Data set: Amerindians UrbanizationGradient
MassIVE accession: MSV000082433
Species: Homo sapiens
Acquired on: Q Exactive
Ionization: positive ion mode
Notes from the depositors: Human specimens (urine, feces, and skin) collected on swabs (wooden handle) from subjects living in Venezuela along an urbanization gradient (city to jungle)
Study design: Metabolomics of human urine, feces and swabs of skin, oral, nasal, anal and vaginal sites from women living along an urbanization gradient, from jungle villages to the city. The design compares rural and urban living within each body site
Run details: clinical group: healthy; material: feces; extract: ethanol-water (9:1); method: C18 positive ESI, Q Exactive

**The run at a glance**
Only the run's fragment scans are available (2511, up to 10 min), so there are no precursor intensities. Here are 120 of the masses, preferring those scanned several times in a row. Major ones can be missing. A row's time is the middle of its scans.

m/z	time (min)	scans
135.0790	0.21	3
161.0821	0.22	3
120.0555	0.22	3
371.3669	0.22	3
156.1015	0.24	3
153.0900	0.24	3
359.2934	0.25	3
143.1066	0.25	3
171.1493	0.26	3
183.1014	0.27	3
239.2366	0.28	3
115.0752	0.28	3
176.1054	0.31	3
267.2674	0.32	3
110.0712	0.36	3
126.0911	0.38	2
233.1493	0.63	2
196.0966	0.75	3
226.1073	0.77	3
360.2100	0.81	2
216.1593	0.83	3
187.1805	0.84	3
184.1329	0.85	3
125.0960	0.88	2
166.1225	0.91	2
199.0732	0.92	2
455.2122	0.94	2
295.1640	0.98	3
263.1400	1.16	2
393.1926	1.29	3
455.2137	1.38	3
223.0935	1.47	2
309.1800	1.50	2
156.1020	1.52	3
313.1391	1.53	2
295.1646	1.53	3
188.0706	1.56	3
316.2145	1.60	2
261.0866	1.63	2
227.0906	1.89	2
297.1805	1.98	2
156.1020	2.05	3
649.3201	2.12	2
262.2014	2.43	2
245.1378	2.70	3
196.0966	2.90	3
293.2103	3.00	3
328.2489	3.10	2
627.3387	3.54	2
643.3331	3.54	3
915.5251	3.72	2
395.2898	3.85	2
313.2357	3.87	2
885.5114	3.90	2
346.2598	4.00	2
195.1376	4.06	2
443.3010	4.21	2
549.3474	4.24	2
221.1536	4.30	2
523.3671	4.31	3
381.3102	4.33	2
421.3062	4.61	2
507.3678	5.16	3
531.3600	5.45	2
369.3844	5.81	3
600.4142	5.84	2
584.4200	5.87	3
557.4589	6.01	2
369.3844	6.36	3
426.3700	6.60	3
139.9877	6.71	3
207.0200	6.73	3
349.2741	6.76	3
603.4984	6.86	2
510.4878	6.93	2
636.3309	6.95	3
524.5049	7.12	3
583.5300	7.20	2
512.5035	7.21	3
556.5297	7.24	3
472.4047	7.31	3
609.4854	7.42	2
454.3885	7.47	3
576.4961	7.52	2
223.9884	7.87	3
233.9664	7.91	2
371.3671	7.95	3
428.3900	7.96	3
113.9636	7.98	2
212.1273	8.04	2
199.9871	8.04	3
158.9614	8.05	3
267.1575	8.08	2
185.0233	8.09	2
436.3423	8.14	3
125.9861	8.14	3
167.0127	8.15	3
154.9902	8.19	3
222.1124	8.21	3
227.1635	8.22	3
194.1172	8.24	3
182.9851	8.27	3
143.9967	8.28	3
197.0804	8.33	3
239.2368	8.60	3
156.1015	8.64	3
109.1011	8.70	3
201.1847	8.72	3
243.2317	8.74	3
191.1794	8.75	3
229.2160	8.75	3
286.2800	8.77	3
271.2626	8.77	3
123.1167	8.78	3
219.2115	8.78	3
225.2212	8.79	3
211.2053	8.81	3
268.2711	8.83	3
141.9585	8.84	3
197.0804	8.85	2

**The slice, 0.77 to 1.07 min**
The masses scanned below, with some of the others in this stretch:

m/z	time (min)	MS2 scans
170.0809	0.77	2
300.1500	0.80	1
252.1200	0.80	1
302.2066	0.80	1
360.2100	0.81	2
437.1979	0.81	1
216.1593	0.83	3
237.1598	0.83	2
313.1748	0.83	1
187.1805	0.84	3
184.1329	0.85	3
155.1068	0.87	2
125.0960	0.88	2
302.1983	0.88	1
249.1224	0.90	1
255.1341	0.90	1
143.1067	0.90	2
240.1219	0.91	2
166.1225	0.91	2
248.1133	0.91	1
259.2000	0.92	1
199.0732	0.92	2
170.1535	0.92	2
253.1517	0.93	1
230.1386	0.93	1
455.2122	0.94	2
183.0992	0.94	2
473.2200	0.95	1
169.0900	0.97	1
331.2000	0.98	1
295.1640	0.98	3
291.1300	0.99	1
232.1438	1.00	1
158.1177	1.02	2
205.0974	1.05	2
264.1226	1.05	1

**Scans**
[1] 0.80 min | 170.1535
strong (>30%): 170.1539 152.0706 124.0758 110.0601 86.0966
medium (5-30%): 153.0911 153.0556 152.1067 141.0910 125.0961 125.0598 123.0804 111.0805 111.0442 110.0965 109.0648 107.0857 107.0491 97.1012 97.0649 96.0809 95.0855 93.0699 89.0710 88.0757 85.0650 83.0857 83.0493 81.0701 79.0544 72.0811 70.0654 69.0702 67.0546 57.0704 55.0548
Ion C10H20NO+, likely [M+H]+ of C10H19NO; structure open.

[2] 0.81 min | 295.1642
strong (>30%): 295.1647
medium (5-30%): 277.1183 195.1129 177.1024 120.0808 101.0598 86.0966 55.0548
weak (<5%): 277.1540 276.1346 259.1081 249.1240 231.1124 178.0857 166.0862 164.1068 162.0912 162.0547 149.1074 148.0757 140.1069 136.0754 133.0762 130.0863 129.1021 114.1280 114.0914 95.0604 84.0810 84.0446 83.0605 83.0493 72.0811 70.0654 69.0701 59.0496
The ion is C15H23N2O4+. This scan alone may not settle the call. (p = 0.92).
Annotated peaks: 55.0548 C4H7+ | 59.0496 C3H7O+ | 69.0701 C5H9+ | 70.0654 C4H8N+ | 72.0811 C4H10N+ | 83.0493 C5H7O+ | 83.0605 C4H7N2+ | 84.0446 C4H6NO+ | 84.0810 C5H10N+ | 86.0966 C5H12N+ | 95.0604 C5H7N2+ | 101.0598 C5H9O2+ (loss of C10H14N2O2) | 114.0914 C6H12NO+ (loss of C9H11NO3) | 114.1280 C7H16N+ (loss of C8H7NO4) | 120.0808 C8H10N+ (loss of C7H13NO4) | 129.1021 C6H13N2O+ (loss of C9H10O3) | 130.0863 C6H12NO2+ (loss of C9H11NO2) | 133.0762 C8H9N2+ (loss of C7H14O4) | 136.0754 C8H10NO+ (loss of C7H13NO3) | 140.1069 C8H14NO+ (loss of C7H9NO3) | 148.0757 C9H10NO+ (loss of C6H13NO3) | 149.1074 C9H13N2+ (loss of C6H10O4) | 162.0547 C9H8NO2+ (loss of C6H15NO2) | 162.0912 C10H12NO+ (loss of C5H11NO3) | 164.1068 C10H14NO+ (loss of C5H9NO3) | 166.0862 C9H12NO2+ (loss of C6H11NO2) | 177.1024 C10H13N2O+ (loss of C5H10O3) | 178.0857 C10H12NO2+ (loss of C5H11NO2) | 195.1129 C10H15N2O2+ (loss of C5H8O2) | 231.1124 C13H15N2O2+ | 249.1240 C13H17N2O3+ (loss of C2H6O) | 277.1540 C15H21N2O3+ (loss of H2O) | 295.1647 precursor

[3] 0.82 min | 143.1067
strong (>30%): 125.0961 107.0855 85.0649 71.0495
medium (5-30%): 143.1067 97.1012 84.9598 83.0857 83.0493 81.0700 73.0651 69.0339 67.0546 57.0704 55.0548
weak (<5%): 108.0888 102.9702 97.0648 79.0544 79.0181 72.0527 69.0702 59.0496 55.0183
Ion C8H15O2+, likely [M+H]+ of C8H14O2; structure open. (p = 0.89).
Annotated peaks: 55.0548 C4H7+ (loss of C4H8O2) | 57.0704 C4H9+ (loss of C4H6O2) | 67.0546 C5H7+ (loss of C3H8O2) | 69.0339 C4H5O+ (loss of C4H10O) | 69.0702 C5H9+ (loss of C3H6O2) | 71.0495 C4H7O+ (loss of C4H8O) | 73.0651 C4H9O+ (loss of C4H6O) | 79.0544 C6H7+ | 81.0700 C6H9+ (loss of C2H6O2) | 83.0493 C5H7O+ (loss of C3H8O) | 83.0857 C6H11+ (loss of C2H4O2) | 85.0649 C5H9O+ (loss of C3H6O) | 97.0648 C6H9O+ (loss of C2H6O) | 97.1012 C7H13+ (loss of CH2O2) | 107.0855 C8H11+ (loss of 2 H2O) | 125.0961 C8H13O+ (loss of H2O) | 143.1067 precursor

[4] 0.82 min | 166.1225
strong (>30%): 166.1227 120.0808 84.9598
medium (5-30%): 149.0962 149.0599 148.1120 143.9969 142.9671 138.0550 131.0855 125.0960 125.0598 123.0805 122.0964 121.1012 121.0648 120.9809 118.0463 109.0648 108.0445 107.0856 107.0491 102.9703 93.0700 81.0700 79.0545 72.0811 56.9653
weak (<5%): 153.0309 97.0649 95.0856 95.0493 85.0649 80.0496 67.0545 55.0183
The ion is C10H16NO+. Much of the strong signal is not assigned to this ion.

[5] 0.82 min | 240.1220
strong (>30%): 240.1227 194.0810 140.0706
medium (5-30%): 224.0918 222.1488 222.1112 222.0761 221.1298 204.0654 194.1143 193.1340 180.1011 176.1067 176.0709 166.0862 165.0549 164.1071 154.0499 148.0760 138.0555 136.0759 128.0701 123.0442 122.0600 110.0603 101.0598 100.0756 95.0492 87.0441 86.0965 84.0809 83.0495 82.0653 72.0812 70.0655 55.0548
Ion formula probably C12H18NO4+. (p = 0.66).
Annotated peaks: 55.0548 C4H7+ (loss of C8H11NO4) | 70.0655 C4H8N+ (loss of C8H10O4) | 72.0812 C4H10N+ (loss of C8H8O4) | 82.0653 C5H8N+ (loss of C7H10O4) | 83.0495 C5H7O+ (loss of C7H11NO3) | 84.0809 C5H10N+ (loss of C7H8O4) | 86.0965 C5H12N+ (loss of C7H6O4) | 87.0441 C4H7O2+ (loss of C8H11NO2) | 95.0492 C6H7O+ (loss of C6H11NO3) | 100.0756 C5H10NO+ (loss of C7H8O3) | 101.0598 C5H9O2+ (loss of C7H9NO2) | 110.0603 C6H8NO+ (loss of C6H10O3) | 122.0600 C7H8NO+ (loss of C5H10O3) | 123.0442 C7H7O2+ (loss of C5H11NO2) | 128.0701 C6H10NO2+ (loss of C6H8O2) | 136.0759 C8H10NO+ (loss of C4H8O3) | 138.0555 C7H8NO2+ (loss of C5H10O2) | 140.0706 C7H10NO2+ (loss of C5H8O2) | 148.0760 C9H10NO+ (loss of C3H8O3) | 154.0499 C7H8NO3+ (loss of C5H10O) | 164.1071 C10H14NO+ (loss of C2H4O3) | 165.0549 C9H9O3+ (loss of C3H9NO) | 166.0862 C9H12NO2+ (loss of C3H6O2) | 176.0709 C10H10NO2+ | 176.1067 C11H14NO+ (loss of CH2O2 + H2O) | 180.1011 C10H14NO2+ (loss of C2H4O2) | 194.0810 C10H12NO3+ (loss of C2H6O) | 222.1112 C12H16NO3+ (loss of H2O) | 224.0918 C11H14NO4+ (loss of CH4) | 240.1227 precursor
Candidates for C12H17NO4 [M+H]+, with the chance of each: CCOC(=O)c1[nH]c(C)c(CCC(=O)O)c1C 32% | not listed 68%

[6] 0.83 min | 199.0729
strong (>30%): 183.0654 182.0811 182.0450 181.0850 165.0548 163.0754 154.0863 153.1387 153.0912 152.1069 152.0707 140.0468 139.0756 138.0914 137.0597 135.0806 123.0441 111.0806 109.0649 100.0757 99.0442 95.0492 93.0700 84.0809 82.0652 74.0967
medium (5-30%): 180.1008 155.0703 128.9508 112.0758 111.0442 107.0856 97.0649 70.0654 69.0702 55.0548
Small ions: 107.0856 C8H11+, 93.0700 C7H9+, 84.0809 C5H10N+, 82.0652 C5H8N+, 70.0654 C4H8N+, 69.0702 C5H9+, 55.0548 C4H7+. Commonly read as 84.0809 (lysine or pipecolate immonium), 70.0654 (proline immonium), though other structures fit. No formula scored well. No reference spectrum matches.

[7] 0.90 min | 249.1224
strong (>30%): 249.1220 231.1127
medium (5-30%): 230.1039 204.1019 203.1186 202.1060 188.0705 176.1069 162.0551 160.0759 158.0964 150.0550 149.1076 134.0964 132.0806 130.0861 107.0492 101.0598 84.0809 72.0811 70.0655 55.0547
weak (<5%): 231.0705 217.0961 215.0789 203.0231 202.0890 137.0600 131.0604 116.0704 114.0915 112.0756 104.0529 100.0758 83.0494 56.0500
Ion C13H17N2O3+, likely [M+H]+ of C13H16N2O3; structure open. (p = 0.75).
Annotated peaks: 55.0547 C4H7+ (loss of C9H10N2O3) | 56.0500 C3H6N+ (loss of C10H11NO3) | 70.0655 C4H8N+ (loss of C9H9NO3) | 72.0811 C4H10N+ (loss of C9H7NO3) | 83.0494 C5H7O+ (loss of C8H10N2O2) | 84.0809 C5H10N+ (loss of C8H7NO3) | 100.0758 C5H10NO+ (loss of C8H7NO2) | 101.0598 C5H9O2+ (loss of C8H8N2O) | 107.0492 C7H7O+ (loss of C6H10N2O2) | 112.0756 C6H10NO+ (loss of C7H7NO2) | 114.0915 C6H12NO+ (loss of C7H5NO2) | 116.0704 C5H10NO2+ (loss of C8H7NO) | 130.0861 C6H12NO2+ (loss of C7H5NO) | 131.0604 C8H7N2+ (loss of C5H10O3) | 132.0806 C9H10N+ (loss of C4H7NO3) | 134.0964 C9H12N+ (loss of C4H5NO3) | 137.0600 C8H9O2+ (loss of C5H8N2O) | 149.1076 C9H13N2+ (loss of C4H4O3) | 150.0550 C8H8NO2+ (loss of C5H9NO) | 158.0964 C11H12N+ (loss of C2H5NO3) | 160.0759 C10H10NO+ (loss of C3H7NO2) | 162.0551 C9H8NO2+ (loss of C4H9NO) | 176.1069 C11H14NO+ (loss of C2H3NO2) | 188.0705 C11H10NO2+ (loss of C2H7NO) | 203.1186 C12H15N2O+ (loss of CH2O2) | 204.1019 C12H14NO2+ (loss of CH3NO) | 217.0961 C12H13N2O2+ (loss of CH4O) | 230.1039 C13H14N2O2+• | 231.1127 C13H15N2O2+ (loss of H2O) | 249.1220 precursor

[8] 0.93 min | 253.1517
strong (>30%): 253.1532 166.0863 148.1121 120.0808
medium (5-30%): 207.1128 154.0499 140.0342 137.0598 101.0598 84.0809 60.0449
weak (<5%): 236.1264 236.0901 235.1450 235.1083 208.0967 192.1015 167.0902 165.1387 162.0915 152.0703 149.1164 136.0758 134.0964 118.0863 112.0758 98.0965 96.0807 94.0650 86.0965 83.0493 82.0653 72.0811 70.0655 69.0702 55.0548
Ion C11H22N2NaO3+, likely [M+Na]+ of C11H22N2O3; structure open. (p = 0.89).
Annotated peaks: 55.0548 C4H7+ (loss of C7H15N2NaO3) | 60.0449 C2H6NO+ (loss of C9H16NNaO2) | 69.0702 C5H9+ (loss of C6H13N2NaO3) | 70.0655 C4H8N+ (loss of C7H14NNaO3) | 72.0811 C4H10N+ (loss of C7H12NNaO3) | 82.0653 C5H8N+ (loss of C6H14NNaO3) | 84.0809 C5H10N+ (loss of C6H12NNaO3) | 96.0807 C6H10N+ (loss of C5H12NNaO3) | 98.0965 C6H12N+ (loss of C5H10NNaO3) | 101.0598 C5H9O2+ (loss of C6H13N2NaO) | 118.0863 C5H12NO2+ (loss of C6H10NNaO) | 120.0808 C8H10N+ | 134.0964 C9H12N+ | 136.0758 C8H10NO+ | 137.0598 C8H9O2+ | 148.1121 C10H14N+ | 152.0703 C8H10NO2+ | 162.0915 C10H12NO+ | 166.0863 C9H12NO2+ | 236.1264 C11H19NNaO3+ (loss of NH3) | 253.1532 precursor
Candidates for C11H22N2O3 [M+Na]+, with the chance of each: ValylIsoleucine, CCC(C)C(NC(=O)C(N)C(C)C)C(=O)O 4% | Valylleucine, CC(C)CC(NC(=O)C(N)C(C)C)C(=O)O 4% | H-Ile-Val-OH, CCC(C)C(N)C(=O)NC(C(=O)O)C(C)C 3% | Leucylvaline, CC(C)CC(N)C(=O)NC(C(=O)O)C(C)C 3% | not listed 86%

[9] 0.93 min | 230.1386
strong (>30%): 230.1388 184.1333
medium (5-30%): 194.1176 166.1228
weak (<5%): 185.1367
The ion is C11H20NO4+. (p = 1.00).
Annotated peaks: 166.1228 C10H16NO+ (loss of CH2O2 + H2O) | 184.1333 C10H18NO2+ (loss of CH2O2) | 194.1176 C11H16NO2+ (loss of 2 H2O) | 230.1388 precursor

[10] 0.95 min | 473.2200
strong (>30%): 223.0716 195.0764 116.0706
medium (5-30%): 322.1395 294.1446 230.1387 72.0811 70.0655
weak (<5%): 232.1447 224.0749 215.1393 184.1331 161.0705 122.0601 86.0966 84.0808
Small ions: 116.0706 C5H10NO2+, 72.0811 C4H10N+, 70.0655 C4H8N+. No formula scored well. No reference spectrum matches.

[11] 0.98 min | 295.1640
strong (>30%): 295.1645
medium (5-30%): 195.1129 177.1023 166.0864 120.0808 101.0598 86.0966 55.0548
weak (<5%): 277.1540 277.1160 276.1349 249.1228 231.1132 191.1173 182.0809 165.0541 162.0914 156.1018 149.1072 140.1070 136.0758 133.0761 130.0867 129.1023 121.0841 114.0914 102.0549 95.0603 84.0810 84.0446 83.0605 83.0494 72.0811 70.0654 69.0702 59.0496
Ion C15H23N2O4+, likely [M+H]+ of C15H22N2O4; structure open. (p = 0.71).
Annotated peaks: 55.0548 C4H7+ | 59.0496 C3H7O+ | 69.0702 C5H9+ | 70.0654 C4H8N+ | 72.0811 C4H10N+ | 83.0494 C5H7O+ | 83.0605 C4H7N2+ | 84.0446 C4H6NO+ | 84.0810 C5H10N+ | 86.0966 C5H12N+ | 95.0603 C5H7N2+ | 101.0598 C5H9O2+ (loss of C10H14N2O2) | 102.0549 C4H8NO2+ (loss of C11H15NO2) | 114.0914 C6H12NO+ (loss of C9H11NO3) | 120.0808 C8H10N+ (loss of C7H13NO4) | 129.1023 C6H13N2O+ (loss of C9H10O3) | 130.0867 C6H12NO2+ (loss of C9H11NO2) | 133.0761 C8H9N2+ (loss of C7H14O4) | 136.0758 C8H10NO+ (loss of C7H13NO3) | 140.1070 C8H14NO+ (loss of C7H9NO3) | 149.1072 C9H13N2+ (loss of C6H10O4) | 156.1018 C8H14NO2+ (loss of C7H9NO2) | 162.0914 C10H12NO+ (loss of C5H11NO3) | 165.0541 C9H9O3+ (loss of C6H14N2O) | 166.0864 C9H12NO2+ (loss of C6H11NO2) | 177.1023 C10H13N2O+ (loss of C5H10O3) | 182.0809 C9H12NO3+ (loss of C6H11NO) | 191.1173 C11H15N2O+ (loss of C4H8O3) | 195.1129 C10H15N2O2+ (loss of C5H8O2) | 231.1132 C13H15N2O2+ | 249.1228 C13H17N2O3+ (loss of C2H6O) | 277.1540 C15H21N2O3+ (loss of H2O) | 295.1645 precursor

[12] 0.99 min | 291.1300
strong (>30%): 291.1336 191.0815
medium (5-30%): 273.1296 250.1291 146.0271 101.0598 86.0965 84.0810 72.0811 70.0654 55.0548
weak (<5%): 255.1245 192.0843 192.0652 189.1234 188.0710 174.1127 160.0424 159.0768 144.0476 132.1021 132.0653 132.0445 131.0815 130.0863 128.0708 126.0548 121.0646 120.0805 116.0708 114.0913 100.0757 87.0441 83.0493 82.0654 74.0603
Small ions: 132.0653 C5H10NO3+, 116.0708 C5H10NO2+, 86.0965 C5H12N+, 84.0810 C5H10N+, 82.0654 C5H8N+, 74.0603 C3H8NO+, 72.0811 C4H10N+, 70.0654 C4H8N+, 55.0548 C4H7+. Commonly read as 86.0965 (leucine or isoleucine immonium), 84.0810 (lysine or pipecolate immonium), 70.0654 (proline immonium), though other structures fit. Candidate ion formulas, none certain: C10H19N4O6+ 0.15. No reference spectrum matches.

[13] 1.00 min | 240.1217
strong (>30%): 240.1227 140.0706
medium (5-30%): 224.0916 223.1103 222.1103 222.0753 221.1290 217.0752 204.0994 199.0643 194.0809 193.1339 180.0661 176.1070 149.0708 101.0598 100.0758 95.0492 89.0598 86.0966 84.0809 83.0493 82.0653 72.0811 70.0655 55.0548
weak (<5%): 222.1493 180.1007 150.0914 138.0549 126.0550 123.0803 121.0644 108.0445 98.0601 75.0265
Ion C12H18NO4+, likely [M+H]+ of C12H17NO4; structure open. (p = 0.71).
Annotated peaks: 55.0548 C4H7+ (loss of C8H11NO4) | 70.0655 C4H8N+ (loss of C8H10O4) | 72.0811 C4H10N+ (loss of C8H8O4) | 82.0653 C5H8N+ (loss of C7H10O4) | 83.0493 C5H7O+ (loss of C7H11NO3) | 84.0809 C5H10N+ (loss of C7H8O4) | 86.0966 C5H12N+ (loss of C7H6O4) | 89.0598 C4H9O2+ (loss of C8H9NO2) | 95.0492 C6H7O+ (loss of C6H11NO3) | 98.0601 C5H8NO+ (loss of C7H10O3) | 100.0758 C5H10NO+ (loss of C7H8O3) | 101.0598 C5H9O2+ (loss of C7H9NO2) | 108.0445 C6H6NO+ (loss of C6H12O3) | 121.0644 C8H9O+ (loss of C4H9NO3) | 123.0803 C8H11O+ (loss of C4H7NO3) | 126.0550 C6H8NO2+ (loss of C6H10O2) | 138.0549 C7H8NO2+ (loss of C5H10O2) | 140.0706 C7H10NO2+ (loss of C5H8O2) | 150.0914 C9H12NO+ (loss of C3H6O3) | 176.1070 C11H14NO+ (loss of CH2O2 + H2O) | 180.0661 C9H10NO3+ (loss of C3H8O) | 180.1007 C10H14NO2+ (loss of C2H4O2) | 194.0809 C10H12NO3+ (loss of C2H6O) | 224.0916 C11H14NO4+ (loss of CH4) | 240.1227 precursor

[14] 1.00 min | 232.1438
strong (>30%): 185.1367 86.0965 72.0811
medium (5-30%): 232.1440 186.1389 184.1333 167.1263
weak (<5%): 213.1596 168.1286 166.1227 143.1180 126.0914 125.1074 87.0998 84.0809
Small ions: 86.0965 C5H12N+, 72.0811 C4H10N+. Commonly read as 86.0965 (leucine or isoleucine immonium), though other structures fit. No formula scored well. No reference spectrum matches.

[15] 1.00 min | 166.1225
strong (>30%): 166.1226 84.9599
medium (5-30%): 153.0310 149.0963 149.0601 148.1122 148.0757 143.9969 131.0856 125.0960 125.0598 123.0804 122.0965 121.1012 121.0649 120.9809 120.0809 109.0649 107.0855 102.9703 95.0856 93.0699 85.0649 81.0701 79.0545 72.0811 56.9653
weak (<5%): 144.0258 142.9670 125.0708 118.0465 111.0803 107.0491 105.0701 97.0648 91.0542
The ion is C10H16NO+. Much of the strong signal is not assigned to this ion.

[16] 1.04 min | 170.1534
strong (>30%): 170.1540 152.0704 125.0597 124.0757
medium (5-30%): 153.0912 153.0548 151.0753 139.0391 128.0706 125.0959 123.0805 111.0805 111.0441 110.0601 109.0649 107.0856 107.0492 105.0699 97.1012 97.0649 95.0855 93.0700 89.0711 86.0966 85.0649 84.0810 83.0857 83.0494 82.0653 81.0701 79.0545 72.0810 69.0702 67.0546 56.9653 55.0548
The ion is C10H20NO+.

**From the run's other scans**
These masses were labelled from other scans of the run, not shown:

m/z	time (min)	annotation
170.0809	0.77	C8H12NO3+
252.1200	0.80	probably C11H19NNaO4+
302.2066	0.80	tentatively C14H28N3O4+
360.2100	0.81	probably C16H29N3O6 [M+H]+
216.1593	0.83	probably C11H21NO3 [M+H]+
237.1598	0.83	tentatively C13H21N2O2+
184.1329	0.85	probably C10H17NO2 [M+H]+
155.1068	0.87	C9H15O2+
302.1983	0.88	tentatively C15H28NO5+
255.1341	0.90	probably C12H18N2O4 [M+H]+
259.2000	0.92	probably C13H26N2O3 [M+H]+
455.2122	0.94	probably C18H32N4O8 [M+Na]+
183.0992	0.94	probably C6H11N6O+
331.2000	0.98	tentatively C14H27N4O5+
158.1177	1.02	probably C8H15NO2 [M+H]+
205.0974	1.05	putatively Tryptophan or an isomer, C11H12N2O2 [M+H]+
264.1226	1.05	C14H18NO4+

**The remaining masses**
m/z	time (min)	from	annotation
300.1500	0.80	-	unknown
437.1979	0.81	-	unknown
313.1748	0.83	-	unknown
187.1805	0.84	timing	probably [M+NH4]+ of the molecule that gives 170.1535 (C10H19NO)
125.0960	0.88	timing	probably [M+H-H2O]+ of the molecule that gives 143.1067 (C8H14O2)
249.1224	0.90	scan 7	probably C13H16N2O3 [M+H]+
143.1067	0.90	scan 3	probably C8H14O2 [M+H]+
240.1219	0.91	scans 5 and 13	probably C12H17NO4 [M+H]+
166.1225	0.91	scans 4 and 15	probably C10H16NO+ (the spectrum may be mixed)
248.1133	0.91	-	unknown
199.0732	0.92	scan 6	unknown
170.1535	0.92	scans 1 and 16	probably C10H19NO [M+H]+
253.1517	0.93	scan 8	probably C11H22N2O3 [M+Na]+
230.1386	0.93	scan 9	C11H20NO4+
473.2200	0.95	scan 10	unknown
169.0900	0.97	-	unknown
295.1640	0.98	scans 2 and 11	probably C15H22N2O4 [M+H]+
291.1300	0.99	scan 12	unknown
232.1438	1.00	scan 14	unknown

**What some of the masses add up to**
- At 0.90 min, 2 masses probably come from one molecule, C8H14O2: 143.1067 [M+H]+ and 125.0960 [M+H-H2O]+.
- At 0.92 min, 2 masses probably come from one molecule, C10H19NO: 170.1535 [M+H]+ and 187.1805 [M+NH4]+.